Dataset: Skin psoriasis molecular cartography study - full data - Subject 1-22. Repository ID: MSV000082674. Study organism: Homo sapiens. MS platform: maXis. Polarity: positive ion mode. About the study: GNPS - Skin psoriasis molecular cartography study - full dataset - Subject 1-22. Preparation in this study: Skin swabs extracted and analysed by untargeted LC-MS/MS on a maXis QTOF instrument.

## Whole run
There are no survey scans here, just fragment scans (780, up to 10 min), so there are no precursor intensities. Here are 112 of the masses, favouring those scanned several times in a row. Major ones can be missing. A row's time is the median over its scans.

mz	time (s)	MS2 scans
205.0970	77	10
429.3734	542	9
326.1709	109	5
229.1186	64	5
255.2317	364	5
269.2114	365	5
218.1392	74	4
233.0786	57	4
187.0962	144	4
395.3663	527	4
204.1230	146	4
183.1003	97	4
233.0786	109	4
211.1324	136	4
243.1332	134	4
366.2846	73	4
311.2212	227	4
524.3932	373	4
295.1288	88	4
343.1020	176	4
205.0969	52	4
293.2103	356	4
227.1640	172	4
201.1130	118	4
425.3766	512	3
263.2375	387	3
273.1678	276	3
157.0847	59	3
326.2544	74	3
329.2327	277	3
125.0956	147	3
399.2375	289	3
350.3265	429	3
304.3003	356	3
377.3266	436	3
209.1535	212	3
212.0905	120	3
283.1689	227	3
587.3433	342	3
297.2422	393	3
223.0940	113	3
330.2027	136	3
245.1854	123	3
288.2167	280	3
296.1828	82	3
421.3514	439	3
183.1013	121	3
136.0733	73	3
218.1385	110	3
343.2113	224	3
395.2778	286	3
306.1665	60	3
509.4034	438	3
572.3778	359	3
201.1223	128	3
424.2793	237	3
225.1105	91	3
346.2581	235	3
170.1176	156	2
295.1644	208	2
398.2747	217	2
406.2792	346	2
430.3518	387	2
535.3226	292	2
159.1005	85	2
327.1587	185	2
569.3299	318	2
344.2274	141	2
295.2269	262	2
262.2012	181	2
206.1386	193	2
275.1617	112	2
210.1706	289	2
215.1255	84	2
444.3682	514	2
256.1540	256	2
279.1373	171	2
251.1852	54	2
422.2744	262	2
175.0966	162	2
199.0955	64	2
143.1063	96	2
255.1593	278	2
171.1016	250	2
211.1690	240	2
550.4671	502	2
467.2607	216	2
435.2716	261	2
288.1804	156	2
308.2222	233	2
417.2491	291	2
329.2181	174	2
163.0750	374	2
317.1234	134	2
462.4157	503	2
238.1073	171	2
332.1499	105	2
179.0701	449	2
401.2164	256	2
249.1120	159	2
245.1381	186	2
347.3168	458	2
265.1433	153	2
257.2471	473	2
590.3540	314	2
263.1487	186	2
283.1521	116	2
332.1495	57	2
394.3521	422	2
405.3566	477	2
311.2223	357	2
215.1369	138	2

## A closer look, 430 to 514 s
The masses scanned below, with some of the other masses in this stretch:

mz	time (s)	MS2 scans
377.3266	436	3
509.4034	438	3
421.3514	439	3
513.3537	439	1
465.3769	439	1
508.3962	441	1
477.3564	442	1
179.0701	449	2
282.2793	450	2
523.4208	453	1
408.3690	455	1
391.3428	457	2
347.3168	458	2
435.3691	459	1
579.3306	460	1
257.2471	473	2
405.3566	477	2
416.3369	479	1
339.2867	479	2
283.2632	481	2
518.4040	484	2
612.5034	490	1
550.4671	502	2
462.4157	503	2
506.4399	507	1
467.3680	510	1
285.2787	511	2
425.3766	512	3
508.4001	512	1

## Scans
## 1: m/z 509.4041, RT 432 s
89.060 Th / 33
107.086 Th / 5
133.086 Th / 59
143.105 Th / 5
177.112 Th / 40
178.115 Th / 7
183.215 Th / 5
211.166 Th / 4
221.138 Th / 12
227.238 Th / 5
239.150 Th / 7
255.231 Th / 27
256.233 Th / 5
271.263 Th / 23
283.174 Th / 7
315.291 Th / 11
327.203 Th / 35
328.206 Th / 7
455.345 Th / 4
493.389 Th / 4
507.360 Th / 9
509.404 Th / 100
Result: C27H57O8+; most likely C27H56O8 as [M+H]+. No structure assigned.
Annotated peaks: m/z 107.086 C8H11+; m/z 143.105 C8H15O2+; m/z 227.238 C15H31O+; m/z 239.150 C10H23O6+; m/z 255.231 C16H31O2+; m/z 271.263 C17H35O2+; m/z 283.174 C12H27O7+; m/z 315.291 C19H39O3+; m/z 327.203 C14H31O8+; m/z 509.404 C27H57O8+ precursor
Chance of each structure for C27H56O8 [M+H]+: 26% CCCCCCCCCCCCCOCCOCCOCCOCCOCCOCCOCCO; 11% CC(C)CCCCCCCCCCOCCOCCOCCOCCOCCOCCOCCO; 63% other

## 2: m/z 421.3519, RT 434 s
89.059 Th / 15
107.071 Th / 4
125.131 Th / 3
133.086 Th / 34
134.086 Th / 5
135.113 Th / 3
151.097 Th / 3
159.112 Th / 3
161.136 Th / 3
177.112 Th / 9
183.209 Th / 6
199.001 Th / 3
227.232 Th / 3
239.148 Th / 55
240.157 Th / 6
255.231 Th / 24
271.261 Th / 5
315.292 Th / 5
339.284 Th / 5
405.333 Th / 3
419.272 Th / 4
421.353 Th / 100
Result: C23H49O6+; most likely C23H48O6 as [M+H]+. No structure assigned. This scan alone may not settle the call.
Annotated peaks: m/z 107.071 C4H11O3+; m/z 125.131 C9H17+; m/z 151.097 C6H15O4+; m/z 239.148 C10H23O6+; m/z 421.353 C23H49O6+ precursor
Chance of each structure for C23H48O6 [M+H]+: 30% 2-[2-[2-[2-(2-tridecoxyethoxy)ethoxy]ethoxy]ethoxy]ethanol, CCCCCCCCCCCCCOCCOCCOCCOCCOCCO; 7% CCCCCCCOCCOCCOCCOCCOCCOCCCCCC; 6% CCCCCCCCOCCOCCOCCOCCOCCOCCCCC; 4% CCCCCCCC(CCCCC)OCCOCCOCCOCCOCCO; 4% CCCCCCCCC(CCCC)OCCOCCOCCOCCOCCO; 49% other

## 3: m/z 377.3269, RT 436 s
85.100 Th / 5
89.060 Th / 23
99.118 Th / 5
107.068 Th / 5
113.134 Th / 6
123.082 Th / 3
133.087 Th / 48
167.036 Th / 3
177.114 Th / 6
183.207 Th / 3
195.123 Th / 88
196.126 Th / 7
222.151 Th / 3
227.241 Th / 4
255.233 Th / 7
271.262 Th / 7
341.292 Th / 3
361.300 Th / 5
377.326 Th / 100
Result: C21H45O5+; most likely C21H44O5 as [M+H]+. No structure assigned. This scan alone may not settle the call.
Annotated peaks: m/z 195.123 C8H19O5+; m/z 271.262 C17H35O2+; m/z 377.326 C21H45O5+ precursor
Chance of each structure for C21H44O5 [M+H]+: 31% 2-[2-[2-(2-tridecoxyethoxy)ethoxy]ethoxy]ethanol, CCCCCCCCCCCCCOCCOCCOCCOCCO; 5% 1-[2-[2-[2-(2-pentoxyethoxy)ethoxy]ethoxy]ethoxy]octane, CCCCCCCCOCCOCCOCCOCCOCCCCC; 4% 1-[2-[2-[2-(2-hexoxyethoxy)ethoxy]ethoxy]ethoxy]heptane, CCCCCCCOCCOCCOCCOCCOCCCCCC; 3% 2-[2-[2-(2-tridecan-6-yloxyethoxy)ethoxy]ethoxy]ethanol, CCCCCCCC(CCCCC)OCCOCCOCCOCCO; 3% 2-[2-[2-(2-tridecan-7-yloxyethoxy)ethoxy]ethoxy]ethanol, CCCCCCC(CCCCCC)OCCOCCOCCOCCO; 54% other

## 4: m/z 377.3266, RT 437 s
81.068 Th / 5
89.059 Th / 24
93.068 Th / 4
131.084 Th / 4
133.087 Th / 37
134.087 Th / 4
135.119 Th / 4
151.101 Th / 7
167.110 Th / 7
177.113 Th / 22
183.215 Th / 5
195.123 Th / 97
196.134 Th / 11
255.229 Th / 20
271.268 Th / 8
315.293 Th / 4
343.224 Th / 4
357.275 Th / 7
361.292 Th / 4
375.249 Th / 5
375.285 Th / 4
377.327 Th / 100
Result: C21H45O5+; most likely C21H44O5 as [M+H]+. No structure assigned. This scan alone may not settle the call.
Annotated peaks: m/z 195.123 C8H19O5+; m/z 361.292 C20H41O5+ (CH4 lost); m/z 377.327 C21H45O5+ precursor
Chance of each structure for C21H44O5 [M+H]+: 20% 2-[2-[2-(2-tridecoxyethoxy)ethoxy]ethoxy]ethanol, CCCCCCCCCCCCCOCCOCCOCCOCCO; 6% 2-[2-[2-(2-tridecan-6-yloxyethoxy)ethoxy]ethoxy]ethanol, CCCCCCCC(CCCCC)OCCOCCOCCOCCO; 5% 1-[2-[2-[2-(2-pentoxyethoxy)ethoxy]ethoxy]ethoxy]octane, CCCCCCCCOCCOCCOCCOCCOCCCCC; 5% 2-[2-[2-(2-tridecan-7-yloxyethoxy)ethoxy]ethoxy]ethanol, CCCCCCC(CCCCCC)OCCOCCOCCOCCO; 5% 2-[2-[2-(2-tridecan-5-yloxyethoxy)ethoxy]ethoxy]ethanol, CCCCCCCCC(CCCC)OCCOCCOCCOCCO; 59% other

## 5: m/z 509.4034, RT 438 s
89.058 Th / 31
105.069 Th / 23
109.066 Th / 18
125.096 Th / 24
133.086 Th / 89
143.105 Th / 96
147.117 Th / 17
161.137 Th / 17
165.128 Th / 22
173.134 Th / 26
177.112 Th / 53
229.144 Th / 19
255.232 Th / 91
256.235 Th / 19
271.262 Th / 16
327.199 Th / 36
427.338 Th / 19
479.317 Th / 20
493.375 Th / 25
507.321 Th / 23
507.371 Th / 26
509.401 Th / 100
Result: C27H57O8+; most likely C27H56O8 as [M+H]+. No structure assigned. This scan alone may not settle the call.
Annotated peaks: m/z 105.069 C8H9+; m/z 125.096 C8H13O+; m/z 147.117 C11H15+; m/z 165.128 C11H17O+; m/z 173.134 C13H17+; m/z 229.144 C12H21O4+; m/z 255.232 C16H31O2+; m/z 271.262 C17H35O2+; m/z 327.199 C14H31O8+; m/z 427.338 C25H47O5+; m/z 493.375 C26H53O8+ (CH4 lost); m/z 509.401 C27H57O8+ precursor
Chance of each structure for C27H56O8 [M+H]+: 22% CCCCCCCCCCCCCOCCOCCOCCOCCOCCOCCOCCO; 9% CC(C)CCCCCCCCCCOCCOCCOCCOCCOCCOCCOCCO; 69% other

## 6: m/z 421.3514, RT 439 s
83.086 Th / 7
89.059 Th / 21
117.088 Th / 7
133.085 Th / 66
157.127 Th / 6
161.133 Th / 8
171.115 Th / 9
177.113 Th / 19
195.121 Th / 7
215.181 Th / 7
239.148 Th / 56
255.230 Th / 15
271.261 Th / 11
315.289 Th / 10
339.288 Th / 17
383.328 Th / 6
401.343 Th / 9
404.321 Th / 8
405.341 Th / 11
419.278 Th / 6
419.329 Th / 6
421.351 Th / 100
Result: Tentative composition C23H49O6+.
Annotated peaks: m/z 83.086 C6H11+; m/z 161.133 C12H17+; m/z 171.115 C13H15+; m/z 195.121 C8H19O5+; m/z 215.181 C16H23+; m/z 239.148 C10H23O6+; m/z 271.261 C17H35O2+; m/z 315.289 C19H39O3+; m/z 339.288 C21H39O3+; m/z 421.351 C23H49O6+ precursor
Chance of each structure for C23H48O6 [M+H]+: 10% 2-[2-[2-[2-(2-tridecoxyethoxy)ethoxy]ethoxy]ethoxy]ethanol, CCCCCCCCCCCCCOCCOCCOCCOCCOCCO; 3% CCCCCCCOCCOCCOCCOCCOCCOCCCCCC; 3% CCCCCCCCOCCOCCOCCOCCOCCOCCCCC; 84% other

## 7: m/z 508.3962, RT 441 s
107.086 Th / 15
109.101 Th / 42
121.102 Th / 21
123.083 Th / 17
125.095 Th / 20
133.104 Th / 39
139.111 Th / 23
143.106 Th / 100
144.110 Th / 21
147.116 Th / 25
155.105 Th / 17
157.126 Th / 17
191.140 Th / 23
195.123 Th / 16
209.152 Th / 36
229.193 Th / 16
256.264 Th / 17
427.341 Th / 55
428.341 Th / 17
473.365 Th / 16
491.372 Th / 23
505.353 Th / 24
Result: Precursor loses NH3 to 491.372. Fragments with one fitting formula: 121.102 C9H13+, 107.086 C8H11+. Tentative formulas, best first: C30H54NO5+ 0.28.

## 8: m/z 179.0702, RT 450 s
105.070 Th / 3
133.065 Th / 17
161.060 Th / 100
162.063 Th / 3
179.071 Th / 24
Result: [M+H]+ of C10H10O3; best candidate, uncertain: 4-Methoxycinnamic acid, COc1ccc(C=CC(=O)O)cc1.
Annotated peaks: m/z 133.065 C9H9O+ (CH2O2 lost); m/z 161.060 C10H9O2+ (H2O lost); m/z 179.071 C10H11O3+ precursor
Chance of each structure for C10H10O3 [M+H]+: 68% 4-Methoxycinnamic acid, COc1ccc(C=CC(=O)O)cc1; 32% other

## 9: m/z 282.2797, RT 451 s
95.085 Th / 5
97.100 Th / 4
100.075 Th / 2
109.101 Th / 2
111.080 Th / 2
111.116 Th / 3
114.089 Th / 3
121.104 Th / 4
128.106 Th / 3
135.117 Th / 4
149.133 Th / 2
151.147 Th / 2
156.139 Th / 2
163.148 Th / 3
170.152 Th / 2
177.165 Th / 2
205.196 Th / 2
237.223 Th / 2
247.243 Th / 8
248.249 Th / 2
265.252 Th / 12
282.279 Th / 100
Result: C18H36NO+; most likely C18H35NO as [M+H]+. No structure assigned.
Annotated peaks: m/z 95.085 C7H11+; m/z 97.100 C7H13+; m/z 100.075 C5H10NO+; m/z 109.101 C8H13+; m/z 111.080 C7H11O+; m/z 111.116 C8H15+; m/z 135.117 C10H15+; m/z 149.133 C11H17+; m/z 156.139 C9H18NO+; m/z 205.196 C15H25+; m/z 247.243 C18H31+ (H2O + NH3 lost); m/z 265.252 C18H33O+ (NH3 lost); m/z 282.279 C18H36NO+ precursor

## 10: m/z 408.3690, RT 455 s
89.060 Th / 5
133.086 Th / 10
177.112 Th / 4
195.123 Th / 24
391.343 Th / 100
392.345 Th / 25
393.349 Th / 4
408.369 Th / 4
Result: [M+NH4]+ of C22H46O5; a weak lead is 2-[2-[2-(2-tetradecoxyethoxy)ethoxy]ethoxy]ethanol, CCCCCCCCCCCCCCOCCOCCOCCOCCO or something close to it.
Annotated peaks: m/z 195.123 C8H19O5+; m/z 391.343 C22H47O5+ (NH3 lost); m/z 408.369 C22H50NO5+ precursor

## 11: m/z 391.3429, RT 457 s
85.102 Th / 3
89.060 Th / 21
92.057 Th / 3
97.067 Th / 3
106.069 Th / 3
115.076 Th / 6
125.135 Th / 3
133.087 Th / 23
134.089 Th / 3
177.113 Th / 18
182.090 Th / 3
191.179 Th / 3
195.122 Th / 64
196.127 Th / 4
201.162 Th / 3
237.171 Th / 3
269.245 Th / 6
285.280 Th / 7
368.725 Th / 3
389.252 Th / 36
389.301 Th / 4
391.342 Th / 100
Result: Appears at about the same time as scan 10, and together they fit one molecule, C22H46O5, as [M+NH4]+ there and [M+H]+ here. So this ion is probably C22H47O5+.
Annotated peaks: m/z 85.102 C6H13+; m/z 115.076 C6H11O2+; m/z 191.179 C14H23+; m/z 195.122 C8H19O5+; m/z 237.171 C11H25O5+; m/z 285.280 C18H37O2+; m/z 391.342 C22H47O5+ precursor
Chance of each structure for C22H46O5 [M+H]+: 38% 2-[2-[2-(2-tetradecoxyethoxy)ethoxy]ethoxy]ethanol, CCCCCCCCCCCCCCOCCOCCOCCOCCO; 62% other

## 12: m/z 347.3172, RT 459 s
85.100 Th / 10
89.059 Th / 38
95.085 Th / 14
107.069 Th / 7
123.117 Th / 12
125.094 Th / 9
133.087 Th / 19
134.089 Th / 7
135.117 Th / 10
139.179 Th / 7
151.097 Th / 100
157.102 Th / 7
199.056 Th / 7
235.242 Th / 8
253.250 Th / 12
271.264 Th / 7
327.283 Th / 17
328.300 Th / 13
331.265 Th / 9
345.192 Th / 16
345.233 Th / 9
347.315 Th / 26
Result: Tentative composition C20H43O4+.
Annotated peaks: m/z 85.100 C6H13+; m/z 95.085 C7H11+; m/z 123.117 C9H15+; m/z 135.117 C10H15+; m/z 151.097 C6H15O4+; m/z 235.242 C17H31+; m/z 271.264 C17H35O2+ (C3H8O2 lost); m/z 347.315 C20H43O4+ precursor
Chance of each structure for C20H42O4 [M+H]+: 38% 2-[2-(2-tetradecoxyethoxy)ethoxy]ethanol, CCCCCCCCCCCCCCOCCOCCOCCO; 62% other

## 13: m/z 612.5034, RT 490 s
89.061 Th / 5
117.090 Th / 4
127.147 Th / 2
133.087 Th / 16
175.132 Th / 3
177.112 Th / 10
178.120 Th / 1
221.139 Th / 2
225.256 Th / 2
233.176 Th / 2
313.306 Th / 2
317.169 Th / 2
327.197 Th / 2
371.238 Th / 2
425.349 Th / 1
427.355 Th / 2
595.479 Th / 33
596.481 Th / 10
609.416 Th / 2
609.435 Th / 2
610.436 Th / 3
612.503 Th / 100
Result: C32H70NO9+; most likely C32H66O9 as [M+NH4]+. No structure assigned. Class: Organooxygen compounds.
Annotated peaks: m/z 117.090 C6H13O2+; m/z 127.147 C9H19+; m/z 175.132 C9H19O3+; m/z 233.176 C12H25O4+; m/z 595.479 C32H67O9+ (NH3 lost); m/z 612.503 C32H70NO9+ precursor
Chance of each structure for C32H66O9 [M+NH4]+: 53% CCCCCCCCCCCCCCCCOCCOCCOCCOCCOCCOCCOCCOCCO; 47% other

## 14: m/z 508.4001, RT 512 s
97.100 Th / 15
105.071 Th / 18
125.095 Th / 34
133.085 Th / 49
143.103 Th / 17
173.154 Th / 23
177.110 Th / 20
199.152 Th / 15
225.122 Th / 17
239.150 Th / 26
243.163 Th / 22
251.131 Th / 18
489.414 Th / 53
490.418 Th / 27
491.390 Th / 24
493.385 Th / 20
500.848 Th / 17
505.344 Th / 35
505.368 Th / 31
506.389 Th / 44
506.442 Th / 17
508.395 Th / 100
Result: Tentative composition C30H54NO5+.

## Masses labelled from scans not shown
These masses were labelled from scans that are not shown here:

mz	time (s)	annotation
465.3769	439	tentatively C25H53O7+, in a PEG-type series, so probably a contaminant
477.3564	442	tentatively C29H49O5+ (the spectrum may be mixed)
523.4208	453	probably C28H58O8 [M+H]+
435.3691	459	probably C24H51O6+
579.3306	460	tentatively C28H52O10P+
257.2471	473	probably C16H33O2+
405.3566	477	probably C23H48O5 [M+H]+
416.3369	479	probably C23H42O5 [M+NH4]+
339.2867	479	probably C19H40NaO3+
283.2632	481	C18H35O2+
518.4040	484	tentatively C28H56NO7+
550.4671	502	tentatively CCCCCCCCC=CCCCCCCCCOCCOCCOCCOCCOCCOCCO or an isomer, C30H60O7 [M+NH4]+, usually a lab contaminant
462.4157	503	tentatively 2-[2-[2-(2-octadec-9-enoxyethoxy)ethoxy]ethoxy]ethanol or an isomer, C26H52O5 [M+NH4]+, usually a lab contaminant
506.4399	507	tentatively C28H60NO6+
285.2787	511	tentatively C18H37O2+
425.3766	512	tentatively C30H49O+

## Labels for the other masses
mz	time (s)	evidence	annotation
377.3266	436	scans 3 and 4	probably C21H44O5 [M+H]+, in a PEG-type series, so probably a contaminant
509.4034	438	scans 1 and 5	probably C27H56O8 [M+H]+, in a PEG-type series, so probably a contaminant
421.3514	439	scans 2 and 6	probably C23H48O6 [M+H]+, in a PEG-type series, so probably a contaminant
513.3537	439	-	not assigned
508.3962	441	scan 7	not assigned
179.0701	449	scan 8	tentatively 4-Methoxycinnamic acid, C10H10O3 [M+H]+
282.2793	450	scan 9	probably C18H35NO [M+H]+
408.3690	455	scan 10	tentatively 2-[2-[2-(2-tetradecoxyethoxy)ethoxy]ethoxy]ethanol or an isomer, C22H46O5 [M+NH4]+, usually a lab contaminant
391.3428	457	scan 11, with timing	probably [M+H]+ of the molecule that gives 408.3690 (C22H46O5), usually a lab contaminant
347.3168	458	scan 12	tentatively C20H43O4+
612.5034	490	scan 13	probably C32H66O9 [M+NH4]+
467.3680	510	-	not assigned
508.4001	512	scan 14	tentatively C30H54NO5+

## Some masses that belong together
- At 455 s, 2 masses probably come from one molecule, tentatively 2-[2-[2-(2-tetradecoxyethoxy)ethoxy]ethoxy]ethanol or an isomer (C22H46O5), usually a lab contaminant: 408.3690 [M+NH4]+ and 391.3428 [M+H]+.